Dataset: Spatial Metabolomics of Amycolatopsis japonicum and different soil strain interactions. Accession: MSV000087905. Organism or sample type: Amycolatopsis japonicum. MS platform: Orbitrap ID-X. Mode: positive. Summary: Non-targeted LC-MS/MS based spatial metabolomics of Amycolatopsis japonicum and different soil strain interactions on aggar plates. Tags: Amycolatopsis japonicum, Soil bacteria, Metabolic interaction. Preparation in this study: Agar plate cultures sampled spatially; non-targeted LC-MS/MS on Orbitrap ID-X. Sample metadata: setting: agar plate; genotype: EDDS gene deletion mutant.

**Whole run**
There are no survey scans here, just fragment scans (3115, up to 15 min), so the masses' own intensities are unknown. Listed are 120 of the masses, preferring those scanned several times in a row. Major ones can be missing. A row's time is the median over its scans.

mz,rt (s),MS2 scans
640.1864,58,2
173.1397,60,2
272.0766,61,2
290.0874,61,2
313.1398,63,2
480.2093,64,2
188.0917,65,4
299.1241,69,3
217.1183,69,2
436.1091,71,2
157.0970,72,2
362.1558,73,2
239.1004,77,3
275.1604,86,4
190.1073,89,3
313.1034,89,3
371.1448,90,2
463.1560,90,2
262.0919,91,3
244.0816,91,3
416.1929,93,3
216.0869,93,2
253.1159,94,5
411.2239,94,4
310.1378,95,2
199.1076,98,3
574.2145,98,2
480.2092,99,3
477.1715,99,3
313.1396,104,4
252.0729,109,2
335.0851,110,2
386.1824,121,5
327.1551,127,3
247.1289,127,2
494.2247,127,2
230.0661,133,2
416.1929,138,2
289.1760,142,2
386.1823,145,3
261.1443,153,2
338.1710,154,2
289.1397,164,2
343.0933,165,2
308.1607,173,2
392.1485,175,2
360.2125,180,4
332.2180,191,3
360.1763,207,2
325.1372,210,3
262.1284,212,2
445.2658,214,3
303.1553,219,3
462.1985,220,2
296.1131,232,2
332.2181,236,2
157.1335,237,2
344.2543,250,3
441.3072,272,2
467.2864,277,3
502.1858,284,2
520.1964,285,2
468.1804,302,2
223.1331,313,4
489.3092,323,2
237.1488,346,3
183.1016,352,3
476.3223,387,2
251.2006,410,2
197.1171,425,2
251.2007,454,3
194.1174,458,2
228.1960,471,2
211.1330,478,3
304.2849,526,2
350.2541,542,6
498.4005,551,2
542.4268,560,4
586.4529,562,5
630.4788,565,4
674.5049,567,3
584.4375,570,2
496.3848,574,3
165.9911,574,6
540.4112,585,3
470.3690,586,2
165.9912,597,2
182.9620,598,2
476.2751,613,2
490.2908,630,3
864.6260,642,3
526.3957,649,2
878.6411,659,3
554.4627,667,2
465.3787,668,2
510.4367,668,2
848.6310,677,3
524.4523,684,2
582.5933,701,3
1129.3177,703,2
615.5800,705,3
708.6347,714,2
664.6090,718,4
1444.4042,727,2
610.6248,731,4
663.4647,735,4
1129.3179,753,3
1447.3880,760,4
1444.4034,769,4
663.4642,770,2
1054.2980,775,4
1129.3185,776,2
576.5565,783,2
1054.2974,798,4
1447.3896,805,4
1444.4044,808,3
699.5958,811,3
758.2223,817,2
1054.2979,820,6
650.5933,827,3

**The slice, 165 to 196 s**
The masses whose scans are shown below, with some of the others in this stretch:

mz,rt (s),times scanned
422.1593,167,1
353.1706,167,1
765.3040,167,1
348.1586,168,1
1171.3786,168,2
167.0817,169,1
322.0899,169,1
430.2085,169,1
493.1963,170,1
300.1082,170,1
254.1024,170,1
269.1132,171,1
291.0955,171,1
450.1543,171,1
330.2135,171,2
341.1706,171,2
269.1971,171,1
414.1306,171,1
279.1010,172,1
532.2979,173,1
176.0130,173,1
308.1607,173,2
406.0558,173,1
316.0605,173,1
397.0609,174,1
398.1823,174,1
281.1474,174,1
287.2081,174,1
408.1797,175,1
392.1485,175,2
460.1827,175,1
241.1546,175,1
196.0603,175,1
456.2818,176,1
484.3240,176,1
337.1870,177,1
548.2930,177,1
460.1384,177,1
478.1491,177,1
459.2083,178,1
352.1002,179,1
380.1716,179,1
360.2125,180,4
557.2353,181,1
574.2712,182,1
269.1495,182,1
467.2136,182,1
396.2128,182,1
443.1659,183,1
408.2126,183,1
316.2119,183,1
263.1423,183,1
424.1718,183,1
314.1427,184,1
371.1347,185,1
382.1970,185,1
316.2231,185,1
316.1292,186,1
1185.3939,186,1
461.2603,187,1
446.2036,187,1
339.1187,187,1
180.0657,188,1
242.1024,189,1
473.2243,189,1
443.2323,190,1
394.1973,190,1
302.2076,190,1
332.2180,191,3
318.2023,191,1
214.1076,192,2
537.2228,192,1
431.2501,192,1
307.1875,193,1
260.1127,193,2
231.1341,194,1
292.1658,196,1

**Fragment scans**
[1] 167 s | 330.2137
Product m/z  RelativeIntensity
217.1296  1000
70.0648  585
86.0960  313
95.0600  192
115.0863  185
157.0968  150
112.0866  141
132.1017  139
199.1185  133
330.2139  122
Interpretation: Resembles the [M+H]+ spectrum of isoleucylarginine (CCC(C)C(N)C(=O)NC(CCCN=C(N)N)C(=O)O, m/z 288.2030); the precursor differs by +C2H2O. Formula C14H27N5O4, [M+H]+. The scaffold is a hypothesis.
Peak assignments:
70.0648 C4H8N+
86.0960 C5H12N+
112.0866 C5H10N3+
115.0863 C5H11N2O+
132.1017 C6H14NO2+
157.0968 C7H13N2O2+
199.1185 C8H15N4O2+
217.1296 C8H17N4O3+
330.2139 C14H28N5O4+ precursor

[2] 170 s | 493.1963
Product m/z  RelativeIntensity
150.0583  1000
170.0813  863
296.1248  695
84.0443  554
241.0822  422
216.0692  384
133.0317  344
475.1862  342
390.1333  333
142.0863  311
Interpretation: C19H33N4O9S+; most likely C19H32N4O9S as [M+H]+. No structure assigned. (p = 0.93).
Peak assignments:
84.0443 C4H6NO+
133.0317 C5H9O2S+
142.0863 C7H12NO2+
150.0583 C5H12NO2S+
170.0813 C8H12NO3+
216.0692 C9H14NO3S+
241.0822 C10H13N2O5+
296.1248 C15H20O6+•
390.1333 C15H24N3O7S+
475.1862 C19H31N4O8S+

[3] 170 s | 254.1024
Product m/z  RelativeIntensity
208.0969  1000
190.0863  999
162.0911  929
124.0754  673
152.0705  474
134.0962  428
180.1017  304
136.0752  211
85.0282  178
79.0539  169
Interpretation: Composition C12H16NO5+; not identified further. (p = 1.00).
Peak assignments:
79.0539 C6H7+
85.0282 C4H5O2+
124.0754 C7H10NO+
134.0962 C9H12N+
136.0752 C8H10NO+
152.0705 C8H10NO2+
162.0911 C10H12NO+
180.1017 C10H14NO2+
190.0863 C11H12NO2+
208.0969 C11H14NO3+

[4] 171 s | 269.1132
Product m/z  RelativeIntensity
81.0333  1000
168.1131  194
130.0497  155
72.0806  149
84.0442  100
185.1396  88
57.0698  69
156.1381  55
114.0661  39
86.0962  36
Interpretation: C12H17N2O5+; most likely C12H16N2O5 as [M+H]+. No structure assigned. (p = 1.00).
Structure candidates for C12H16N2O5 [M+H]+, most likely first:
CC(=O)NC(CCC(=O)NCc1ccco1)C(=O)O (in silico), p=0.20
not listed, p=0.80
Peak assignments:
57.0698 C4H9+
72.0806 C4H10N+
81.0333 C5H5O+
84.0442 C4H6NO+
130.0497 C5H8NO3+

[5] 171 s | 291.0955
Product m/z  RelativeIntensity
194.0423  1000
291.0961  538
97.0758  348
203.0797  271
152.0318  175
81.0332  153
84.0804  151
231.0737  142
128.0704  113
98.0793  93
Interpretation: Elutes with scan 4, and the two masses fit one molecule, C12H16N2O5, as [M+H]+ there and [M+Na]+ here. The ion is then C12H16N2NaO5+.
Peak assignments:
81.0332 C5H5O+
84.0804 C5H10N+
97.0758 C5H9N2+
128.0704 C6H10NO2+
152.0318 C5H7NNaO3+
194.0423 C7H9NNaO4+
203.0797 C9H12N2NaO2+
231.0737 C10H12N2NaO3+
291.0961 C12H16N2NaO5+ precursor

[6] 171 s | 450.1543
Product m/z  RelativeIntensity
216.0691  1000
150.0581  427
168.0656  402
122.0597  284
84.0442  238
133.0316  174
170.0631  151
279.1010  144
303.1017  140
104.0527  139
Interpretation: C17H28N3O9S+; most likely C17H27N3O9S as [M+H]+. No structure assigned. (p = 0.94).
Structure candidates for C17H27N3O9S [M+H]+, most likely first:
CSCCC(NC(=O)CCC(NC(=O)CCC(NC(C)=O)C(=O)O)C(=O)O)C(=O)O (in silico), p=0.15
not listed, p=0.85
Peak assignments:
84.0442 C4H6NO+
104.0527 C4H10NS+
122.0597 C7H8NO+
133.0316 C5H9O2S+
150.0581 C5H12NO2S+
168.0656 C8H10NO3+
170.0631 C8H12NOS+
216.0691 C9H14NO3S+
279.1010 C10H19N2O5S+

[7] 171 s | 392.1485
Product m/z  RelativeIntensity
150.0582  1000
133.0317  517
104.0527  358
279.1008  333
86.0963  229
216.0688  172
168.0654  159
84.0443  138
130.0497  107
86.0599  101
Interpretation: C15H26N3O7S+; most likely C15H25N3O7S as [M+H]+. No structure assigned. (p = 0.95).
Structure candidates for C15H25N3O7S [M+H]+, most likely first:
CSCCC(NC(=O)CCC(NC(=O)C(C)NC(C)=O)C(=O)O)C(=O)O (in silico), p=0.16
not listed, p=0.84
Peak assignments:
84.0443 C4H6NO+
86.0599 C4H8NO+
86.0963 C5H12N+
104.0527 C4H10NS+
130.0497 C5H8NO3+
133.0317 C5H9O2S+
150.0582 C5H12NO2S+
168.0654 C8H10NO3+
216.0688 C9H14NO3S+
279.1008 C10H19N2O5S+

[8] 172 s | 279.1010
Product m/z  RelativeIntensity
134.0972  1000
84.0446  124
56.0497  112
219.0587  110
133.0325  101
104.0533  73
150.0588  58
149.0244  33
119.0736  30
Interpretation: Best ion formula, uncertain: C10H19N2O5S+. Another ion of the same compound would help confirm this. (p = 0.83).
Peak assignments:
56.0497 C3H6N+
84.0446 C4H6NO+
104.0533 C4H10NS+
133.0325 C5H9O2S+
134.0972 C9H12N+
150.0588 C5H12NO2S+

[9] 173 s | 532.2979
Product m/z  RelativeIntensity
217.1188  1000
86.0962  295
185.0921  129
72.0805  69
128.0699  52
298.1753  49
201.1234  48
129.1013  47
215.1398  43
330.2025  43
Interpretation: Low-mass fragments fit 86.0962 C5H12N+, 72.0805 C4H10N+. Possible markers: 86.0962 (leucine or isoleucine immonium).

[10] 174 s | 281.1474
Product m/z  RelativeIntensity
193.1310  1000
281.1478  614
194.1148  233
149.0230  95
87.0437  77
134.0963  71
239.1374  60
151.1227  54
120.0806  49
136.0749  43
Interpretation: C12H22N2NaO4+; most likely C12H22N2O4 as [M+Na]+. No structure assigned. (p = 0.97).
Structure candidates for C12H22N2O4 [M+Na]+, most likely first:
CCCC(=O)NCCCCC(NC(C)=O)C(=O)O (in silico), p=0.12
CC(=O)NCCCCCCC(NC(C)=O)C(=O)O (in silico), p=0.03
not listed, p=0.85
Peak assignments:
87.0437 C4H7O2+
120.0806 C8H10N+
134.0963 C9H12N+
136.0749 C8H10NO+
149.0230 C8H5O3+
151.1227 C9H15N2+
193.1310 C9H18N2NaO+
194.1148 C9H17NNaO2+
281.1478 C12H22N2NaO4+ precursor

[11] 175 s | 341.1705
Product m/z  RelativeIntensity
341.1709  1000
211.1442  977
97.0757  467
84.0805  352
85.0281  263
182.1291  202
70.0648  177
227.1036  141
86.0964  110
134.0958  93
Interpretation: Composition C16H25N2O6+; not identified further. (p = 0.99).
Peak assignments:
70.0648 C4H8N+
84.0805 C5H10N+
85.0281 C4H5O2+
86.0964 C5H12N+
97.0757 C5H9N2+
134.0958 C9H12N+
211.1442 C11H19N2O2+
341.1709 C16H25N2O6+ precursor

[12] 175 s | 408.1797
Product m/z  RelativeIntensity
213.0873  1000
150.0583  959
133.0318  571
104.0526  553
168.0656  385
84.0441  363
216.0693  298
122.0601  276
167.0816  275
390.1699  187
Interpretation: C16H30N3O7S+; most likely C16H29N3O7S as [M+H]+. No structure assigned. (p = 0.92).
Peak assignments:
84.0441 C4H6NO+
104.0526 C4H10NS+
122.0601 C7H8NO+
133.0318 C5H9O2S+
150.0583 C5H12NO2S+
167.0816 C8H11N2O2+
168.0656 C8H10NO3+
213.0873 C9H13N2O4+
216.0693 C9H14NO3S+
390.1699 C16H28N3O6S+

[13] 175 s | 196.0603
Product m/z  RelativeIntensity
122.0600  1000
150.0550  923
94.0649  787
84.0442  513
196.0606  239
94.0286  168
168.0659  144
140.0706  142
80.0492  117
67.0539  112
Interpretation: Composition C9H10NO4+; not identified further. (p = 1.00).
Peak assignments:
67.0539 C5H7+
80.0492 C5H6N+
84.0442 C4H6NO+
94.0286 C5H4NO+
94.0649 C6H8N+
122.0600 C7H8NO+
140.0706 C7H10NO2+
150.0550 C8H8NO2+
168.0659 C8H10NO3+
196.0606 C9H10NO4+ precursor

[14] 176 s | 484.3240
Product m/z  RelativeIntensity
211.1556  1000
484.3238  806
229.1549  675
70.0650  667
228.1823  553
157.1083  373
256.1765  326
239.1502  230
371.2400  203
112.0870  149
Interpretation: C22H42N7O5+; most likely C22H41N7O5 as [M+H]+. No structure assigned. (p = 0.97).
Structure candidates for C22H41N7O5 [M+H]+, most likely first:
CCC(C)C(NC(=O)C1CCCN1C(=O)C(NC(=O)C(N)CCCNC(=N)N)C(C)C)C(=O)O (in silico), p=0.08
CC(C)CC(NC(=O)C1CCCN1C(=O)C(NC(=O)C(N)CCCNC(=N)N)C(C)C)C(=O)O (in silico), p=0.07
not listed, p=0.85
Peak assignments:
70.0650 C4H8N+
112.0870 C5H10N3+
157.1083 C6H13N4O+
211.1556 C10H19N4O+
228.1823 C10H22N5O+
229.1549 C11H21N2O3+
239.1502 C11H19N4O2+
256.1765 C11H22N5O2+
371.2400 C16H31N6O4+
484.3238 C22H42N7O5+ precursor

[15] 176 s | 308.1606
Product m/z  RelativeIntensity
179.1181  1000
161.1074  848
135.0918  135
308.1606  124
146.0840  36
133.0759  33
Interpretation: Best ion formula, uncertain: C15H22N3O4+. (p = 0.56).
Peak assignments:
135.0918 C8H11N2+
161.1074 C10H13N2+
179.1181 C10H15N2O+
308.1606 C15H22N3O4+ precursor

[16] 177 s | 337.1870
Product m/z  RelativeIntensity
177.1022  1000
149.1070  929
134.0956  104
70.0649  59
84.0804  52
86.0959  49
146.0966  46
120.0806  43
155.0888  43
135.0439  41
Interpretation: Best ion formula, uncertain: C16H25N4O4+. (p = 0.81).
Peak assignments:
70.0649 C4H8N+
84.0804 C5H10N+
86.0959 C5H12N+
120.0806 C8H10N+
134.0956 C9H12N+
135.0439 C8H7O2+
146.0966 C10H12N+
149.1070 C9H13N2+
177.1022 C10H13N2O+

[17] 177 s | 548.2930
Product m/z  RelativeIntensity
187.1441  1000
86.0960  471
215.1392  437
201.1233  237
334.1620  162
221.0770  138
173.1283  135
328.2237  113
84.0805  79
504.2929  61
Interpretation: C23H42N5O10+; most likely C23H41N5O10 as [M+H]+. No structure assigned. (p = 0.98).
Peak assignments:
84.0805 C5H10N+
86.0960 C5H12N+
173.1283 C8H17N2O2+
187.1441 C9H19N2O2+
201.1233 C9H17N2O3+
215.1392 C10H19N2O3+
221.0770 C7H13N2O6+

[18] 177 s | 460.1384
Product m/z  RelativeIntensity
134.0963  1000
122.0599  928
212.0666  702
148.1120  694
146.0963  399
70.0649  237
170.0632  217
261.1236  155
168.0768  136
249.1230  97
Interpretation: Formula candidates: C18H26N3O9S+ 0.70. The first would be C18H25N3O9S as [M+H]+. If C18H26N3O9S+: peaks explained: 261.1236 C14H17N2O3+, 249.1230 C13H17N2O3+, 212.0666 C8H10N3O4+, 170.0632 C8H12NOS+, 168.0768 C7H10N3O2+, 148.1120 C10H14N+, 146.0963 C10H12N+, 134.0963 C9H12N+, 122.0599 C7H8NO+, 70.0649 C4H8N+.

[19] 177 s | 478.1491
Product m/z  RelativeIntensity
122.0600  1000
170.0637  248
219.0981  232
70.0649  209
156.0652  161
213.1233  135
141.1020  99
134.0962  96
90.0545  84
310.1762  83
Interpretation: Low-mass fragments fit 156.0652 C7H10NO3+, 141.1020 C7H13N2O+, 134.0962 C9H12N+, 122.0600 C7H8NO+, 90.0545 C3H8NO2+, 70.0649 C4H8N+. Possible markers: 70.0649 (proline immonium).

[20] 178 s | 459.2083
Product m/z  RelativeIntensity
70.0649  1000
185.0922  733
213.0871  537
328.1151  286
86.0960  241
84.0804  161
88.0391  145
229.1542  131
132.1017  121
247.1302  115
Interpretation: C19H31N4O9+; most likely C19H30N4O9 as [M+H]+. No structure assigned. (p = 0.99).
Peak assignments:
70.0649 C4H8N+
84.0804 C5H10N+
86.0960 C5H12N+
88.0391 C3H6NO2+
132.1017 C6H14NO2+
185.0922 C8H13N2O3+
213.0871 C9H13N2O4+
229.1542 C11H21N2O3+
247.1302 C13H17N3O2+•

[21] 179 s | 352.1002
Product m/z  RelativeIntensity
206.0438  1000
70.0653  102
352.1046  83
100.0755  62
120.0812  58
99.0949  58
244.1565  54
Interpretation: Low-mass fragments fit 100.0755 C5H10NO+, 70.0653 C4H8N+. Formula candidates: C14H19NNaO8+ 0.49.

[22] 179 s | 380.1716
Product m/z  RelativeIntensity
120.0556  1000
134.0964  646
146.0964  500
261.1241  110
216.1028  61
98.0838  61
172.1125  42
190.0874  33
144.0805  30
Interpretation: Best ion formula, uncertain: C20H22N5O3+. Another ion of the same compound would help confirm this. (p = 0.61).
Peak assignments:
120.0556 C6H6N3+
134.0964 C9H12N+
146.0964 C10H12N+
172.1125 C12H14N+

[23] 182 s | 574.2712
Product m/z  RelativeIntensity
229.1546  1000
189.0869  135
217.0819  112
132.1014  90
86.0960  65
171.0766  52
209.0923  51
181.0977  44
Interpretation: Low-mass fragments fit 171.0766 C7H11N2O3+, 132.1014 C6H14NO2+, 86.0960 C5H12N+.

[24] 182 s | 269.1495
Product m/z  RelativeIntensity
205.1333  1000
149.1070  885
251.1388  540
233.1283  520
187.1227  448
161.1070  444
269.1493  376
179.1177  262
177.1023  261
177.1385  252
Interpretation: C13H21N2O4+; most likely C13H20N2O4 as [M+H]+. No structure assigned. (p = 0.96).
Peak assignments:
149.1070 C9H13N2+
161.1070 C10H13N2+
177.1023 C10H13N2O+
177.1385 C11H17N2+
179.1177 C10H15N2O+
187.1227 C12H15N2+
205.1333 C12H17N2O+
233.1283 C13H17N2O2+
251.1388 C13H19N2O3+
269.1493 C13H21N2O4+ precursor

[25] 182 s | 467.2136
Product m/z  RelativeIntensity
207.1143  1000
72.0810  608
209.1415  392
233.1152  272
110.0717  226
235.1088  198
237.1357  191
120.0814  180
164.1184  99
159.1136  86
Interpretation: C21H31N4O8+; most likely C21H30N4O8 as [M+H]+. No structure assigned. (p = 0.96). Likely class: Polypeptides.
Structure candidates for C21H30N4O8 [M+H]+, most likely first:
CC(C)C(NC(=O)C(Cc1ccccc1)NC(=O)C(N)CO)C(=O)NC(CC(=O)O)C(=O)O (in silico), p=0.10
not listed, p=0.90
Peak assignments:
72.0810 C4H10N+
110.0717 C5H8N3+
120.0814 C8H10N+
164.1184 C9H14N3+
209.1415 C12H19NO2+•
233.1152 C12H15N3O2+•
237.1357 C13H19NO3+•

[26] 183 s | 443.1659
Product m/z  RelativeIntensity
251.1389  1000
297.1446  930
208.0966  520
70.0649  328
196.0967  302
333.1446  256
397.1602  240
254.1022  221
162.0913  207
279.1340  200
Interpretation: Best ion formula, uncertain: C19H27N2O10+. (p = 0.51).
Peak assignments:
70.0649 C4H8N+
162.0913 C10H12NO+
196.0967 C10H14NO3+
208.0966 C11H14NO3+
251.1389 C13H19N2O3+
254.1022 C12H16NO5+
279.1340 C14H19N2O4+
297.1446 C14H21N2O5+
333.1446 C17H21N2O5+
397.1602 C18H25N2O8+

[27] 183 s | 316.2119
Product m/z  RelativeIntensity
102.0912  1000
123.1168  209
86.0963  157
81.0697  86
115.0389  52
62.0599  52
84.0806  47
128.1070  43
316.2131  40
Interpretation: C16H30NO5+; most likely C16H29NO5 as [M+H]+. No structure assigned. (p = 0.97).
Structure candidates for C16H29NO5 [M+H]+, most likely first:
COC(=O)CCC(=O)OCCN1C(C)(C)CC(O)CC1(C)C, p=0.10
CC1(C)CC(OC(=O)CCCC(=O)O)CC(C)(C)N1CCO (in silico), p=0.04
COC(=O)CCC(=O)OC1CC(C)(C)N(CCO)C(C)(C)C1 (in silico), p=0.04
not listed, p=0.82
Peak assignments:
62.0599 C2H8NO+
81.0697 C6H9+
84.0806 C5H10N+
86.0963 C5H12N+
102.0912 C5H12NO+
115.0389 C5H7O3+
123.1168 C9H15+
128.1070 C7H14NO+
316.2131 C16H30NO5+ precursor

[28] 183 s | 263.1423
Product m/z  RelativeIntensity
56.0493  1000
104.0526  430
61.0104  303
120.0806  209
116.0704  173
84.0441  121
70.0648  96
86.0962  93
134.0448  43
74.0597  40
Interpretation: C11H23N2O3S+; most likely C11H22N2O3S as [M+H]+. No structure assigned. (p = 0.96). Likely class: Carboxylic acids and derivatives.
Peak assignments:
56.0493 C3H6N+
61.0104 C2H5S+
70.0648 C4H8N+
84.0441 C4H6NO+
86.0962 C5H12N+
104.0526 C4H10NS+
116.0704 C5H10NO2+
120.0806 C8H10N+

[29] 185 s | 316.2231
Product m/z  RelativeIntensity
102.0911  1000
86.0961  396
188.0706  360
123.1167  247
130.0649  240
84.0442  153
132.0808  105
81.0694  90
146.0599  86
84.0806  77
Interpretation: Best ion formula, uncertain: C15H30N3O4+. The call may need more than this one scan. (p = 0.60).
Peak assignments:
81.0694 C6H9+
84.0442 C4H6NO+
84.0806 C5H10N+
86.0961 C5H12N+
102.0911 C5H12NO+
123.1167 C9H15+
130.0649 C9H8N+
132.0808 C9H10N+
146.0599 C9H8NO+

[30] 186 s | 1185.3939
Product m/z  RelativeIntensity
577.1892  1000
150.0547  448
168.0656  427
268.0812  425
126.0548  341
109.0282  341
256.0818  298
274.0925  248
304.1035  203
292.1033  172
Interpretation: Low-mass fragments fit 168.0656 C8H10NO3+, 126.0548 C6H8NO2+, 109.0282 C6H5O2+.

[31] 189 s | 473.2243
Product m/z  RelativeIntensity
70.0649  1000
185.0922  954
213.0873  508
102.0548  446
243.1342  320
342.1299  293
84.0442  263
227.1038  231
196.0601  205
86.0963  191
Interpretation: C20H33N4O9+; most likely C20H32N4O9 as [M+H]+. No structure assigned. (p = 1.00).
Peak assignments:
70.0649 C4H8N+
84.0442 C4H6NO+
86.0963 C5H12N+
102.0548 C4H8NO2+
185.0922 C8H13N2O3+
196.0601 C9H10NO4+
213.0873 C9H13N2O4+
243.1342 C11H19N2O4+
342.1299 C14H20N3O7+

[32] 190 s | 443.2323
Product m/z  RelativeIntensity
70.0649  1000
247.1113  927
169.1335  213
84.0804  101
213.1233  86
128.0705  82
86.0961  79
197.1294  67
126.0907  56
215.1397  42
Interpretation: C20H35N4O5S+; most likely C20H34N4O5S as [M+H]+. No structure assigned. (p = 0.95).
Structure candidates for C20H34N4O5S [M+H]+, most likely first:
CSCCC(NC(=O)C1CCCN1C(=O)C(NC(=O)C1CCCN1)C(C)C)C(=O)O (in silico), p=0.21
not listed, p=0.79
Peak assignments:
70.0649 C4H8N+
84.0804 C5H10N+
86.0961 C5H12N+
126.0907 C7H12NO+
128.0705 C6H10NO2+
169.1335 C9H17N2O+
213.1233 C10H17N2O3+
215.1397 C10H19N2O3+

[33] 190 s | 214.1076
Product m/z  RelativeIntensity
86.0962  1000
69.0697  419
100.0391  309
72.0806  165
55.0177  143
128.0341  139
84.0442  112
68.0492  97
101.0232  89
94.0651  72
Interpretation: Composition C10H16NO4+; not identified further. (p = 1.00). Likely class: Carboxylic acids and derivatives.
Peak assignments:
55.0177 C3H3O+
68.0492 C4H6N+
69.0697 C5H9+
72.0806 C4H10N+
84.0442 C4H6NO+
86.0962 C5H12N+
94.0651 C6H8N+
100.0391 C4H6NO2+
101.0232 C4H5O3+
128.0341 C5H6NO3+

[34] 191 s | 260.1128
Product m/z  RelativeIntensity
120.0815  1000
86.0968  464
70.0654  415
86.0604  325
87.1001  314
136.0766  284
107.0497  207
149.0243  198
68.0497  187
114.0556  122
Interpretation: C11H18NO6+; most likely C11H17NO6 as [M+H]+. No structure assigned. (p = 0.92). Likely class: Carboxylic acids and derivatives. A better scan would help confirm this.
Peak assignments:
68.0497 C4H6N+
70.0654 C4H8N+
86.0604 C4H8NO+
86.0968 C5H12N+
107.0497 C7H7O+
114.0556 C5H8NO2+
120.0815 C8H10N+

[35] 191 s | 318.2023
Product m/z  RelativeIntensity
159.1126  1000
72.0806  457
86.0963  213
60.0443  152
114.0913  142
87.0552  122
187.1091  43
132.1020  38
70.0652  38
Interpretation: C14H28N3O5+; most likely C14H27N3O5 as [M+H]+. No structure assigned. (p = 0.99).
Structure candidates for C14H27N3O5 [M+H]+, most likely first:
Ser-Val-Leu, CC(C)CC(NC(=O)C(NC(=O)C(N)CO)C(C)C)C(=O)O, p=0.15
Ser-Val-Ile, CCC(C)C(NC(=O)C(NC(=O)C(N)CO)C(C)C)C(=O)O, p=0.12
not listed, p=0.73
Peak assignments:
60.0443 C2H6NO+
72.0806 C4H10N+
86.0963 C5H12N+
87.0552 C3H7N2O+
114.0913 C6H12NO+
159.1126 C7H15N2O2+

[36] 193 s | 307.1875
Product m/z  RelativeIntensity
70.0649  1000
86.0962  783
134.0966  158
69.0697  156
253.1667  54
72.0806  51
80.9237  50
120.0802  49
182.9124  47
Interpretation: Low-mass fragments fit 134.0966 C9H12N+, 86.0962 C5H12N+, 72.0806 C4H10N+, 70.0649 C4H8N+, 69.0697 C5H9+. Possible markers: 86.0962 (leucine or isoleucine immonium), 70.0649 (proline immonium). Formula candidates: C13H27N2O6+ 0.10.

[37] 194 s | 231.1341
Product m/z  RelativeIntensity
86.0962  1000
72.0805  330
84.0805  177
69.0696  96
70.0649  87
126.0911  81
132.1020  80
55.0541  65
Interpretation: Composition C10H19N2O4+; not identified further. (p = 0.99). Likely class: Carboxylic acids and derivatives.
Peak assignments:
55.0541 C4H7+
69.0696 C5H9+
70.0649 C4H8N+
72.0805 C4H10N+
84.0805 C5H10N+
86.0962 C5H12N+
126.0911 C7H12NO+
132.1020 C6H14NO2+

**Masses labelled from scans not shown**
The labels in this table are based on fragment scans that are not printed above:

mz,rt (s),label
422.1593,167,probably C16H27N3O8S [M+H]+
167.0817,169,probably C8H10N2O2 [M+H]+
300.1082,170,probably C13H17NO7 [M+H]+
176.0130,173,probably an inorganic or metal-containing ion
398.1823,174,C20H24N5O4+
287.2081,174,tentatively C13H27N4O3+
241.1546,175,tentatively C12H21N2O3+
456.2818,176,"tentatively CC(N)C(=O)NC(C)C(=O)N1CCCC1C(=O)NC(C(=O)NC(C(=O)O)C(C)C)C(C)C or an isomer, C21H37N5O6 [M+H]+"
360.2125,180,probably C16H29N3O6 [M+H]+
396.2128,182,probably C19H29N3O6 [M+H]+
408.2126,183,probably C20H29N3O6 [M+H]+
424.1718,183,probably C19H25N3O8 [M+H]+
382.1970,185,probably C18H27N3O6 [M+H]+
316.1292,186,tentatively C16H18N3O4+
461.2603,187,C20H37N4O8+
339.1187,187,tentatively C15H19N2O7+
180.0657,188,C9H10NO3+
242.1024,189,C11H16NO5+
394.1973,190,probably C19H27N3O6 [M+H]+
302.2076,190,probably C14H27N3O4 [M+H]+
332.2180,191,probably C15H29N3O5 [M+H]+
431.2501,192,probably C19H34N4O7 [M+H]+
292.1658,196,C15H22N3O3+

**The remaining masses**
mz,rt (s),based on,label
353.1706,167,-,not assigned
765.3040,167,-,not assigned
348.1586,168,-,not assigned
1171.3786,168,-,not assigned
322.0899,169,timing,probably [M+Na]+ of the molecule that gives 300.1082 (C13H17NO7)
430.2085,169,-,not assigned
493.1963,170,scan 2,probably C19H32N4O9S [M+H]+
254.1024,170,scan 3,C12H16NO5+
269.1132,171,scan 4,probably C12H16N2O5 [M+H]+
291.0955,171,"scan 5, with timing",probably [M+Na]+ of the molecule that gives 269.1132 (C12H16N2O5)
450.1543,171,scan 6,probably C17H27N3O9S [M+H]+
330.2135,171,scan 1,probably C14H27N5O4 [M+H]+
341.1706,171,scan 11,C16H25N2O6+
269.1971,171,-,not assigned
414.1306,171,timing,probably [M+Na]+ of the molecule that gives 392.1485 (C15H25N3O7S)
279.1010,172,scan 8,tentatively C10H19N2O5S+
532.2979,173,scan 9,not assigned
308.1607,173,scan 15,tentatively C15H22N3O4+
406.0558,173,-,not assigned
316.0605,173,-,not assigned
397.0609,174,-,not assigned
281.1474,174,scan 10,probably C12H22N2O4 [M+Na]+
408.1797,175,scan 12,probably C16H29N3O7S [M+H]+
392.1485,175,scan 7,probably C15H25N3O7S [M+H]+
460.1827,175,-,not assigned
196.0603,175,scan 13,C9H10NO4+
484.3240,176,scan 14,probably C22H41N7O5 [M+H]+
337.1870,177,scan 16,tentatively C16H25N4O4+
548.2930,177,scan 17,probably C23H41N5O10 [M+H]+
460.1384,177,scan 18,not assigned
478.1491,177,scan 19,not assigned
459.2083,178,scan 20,probably C19H30N4O9 [M+H]+
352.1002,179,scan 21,not assigned
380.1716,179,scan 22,tentatively C20H22N5O3+
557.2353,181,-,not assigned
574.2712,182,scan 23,not assigned
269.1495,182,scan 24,probably C13H20N2O4 [M+H]+
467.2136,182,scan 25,probably C21H30N4O8 [M+H]+
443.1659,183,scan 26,tentatively C19H27N2O10+
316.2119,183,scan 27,probably C16H29NO5 [M+H]+
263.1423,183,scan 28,probably C11H22N2O3S [M+H]+
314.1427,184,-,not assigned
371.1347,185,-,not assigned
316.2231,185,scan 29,tentatively C15H30N3O4+
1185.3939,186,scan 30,not assigned
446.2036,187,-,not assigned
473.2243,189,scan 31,probably C20H32N4O9 [M+H]+
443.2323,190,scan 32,probably C20H34N4O5S [M+H]+
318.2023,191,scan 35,probably C14H27N3O5 [M+H]+
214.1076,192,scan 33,C10H16NO4+
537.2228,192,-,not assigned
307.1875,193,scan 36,not assigned
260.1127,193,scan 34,probably C11H17NO6 [M+H]+
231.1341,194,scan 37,C10H19N2O4+

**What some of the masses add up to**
- At 170 s, 2 masses probably come from one molecule, C13H17NO7: 300.1082 [M+H]+ and 322.0899 [M+Na]+.
- At 171 s, 2 masses probably come from one molecule, C12H16N2O5: 269.1132 [M+H]+ and 291.0955 [M+Na]+.
- At 175 s, 2 masses probably come from one molecule, C15H25N3O7S: 392.1485 [M+H]+ and 414.1306 [M+Na]+.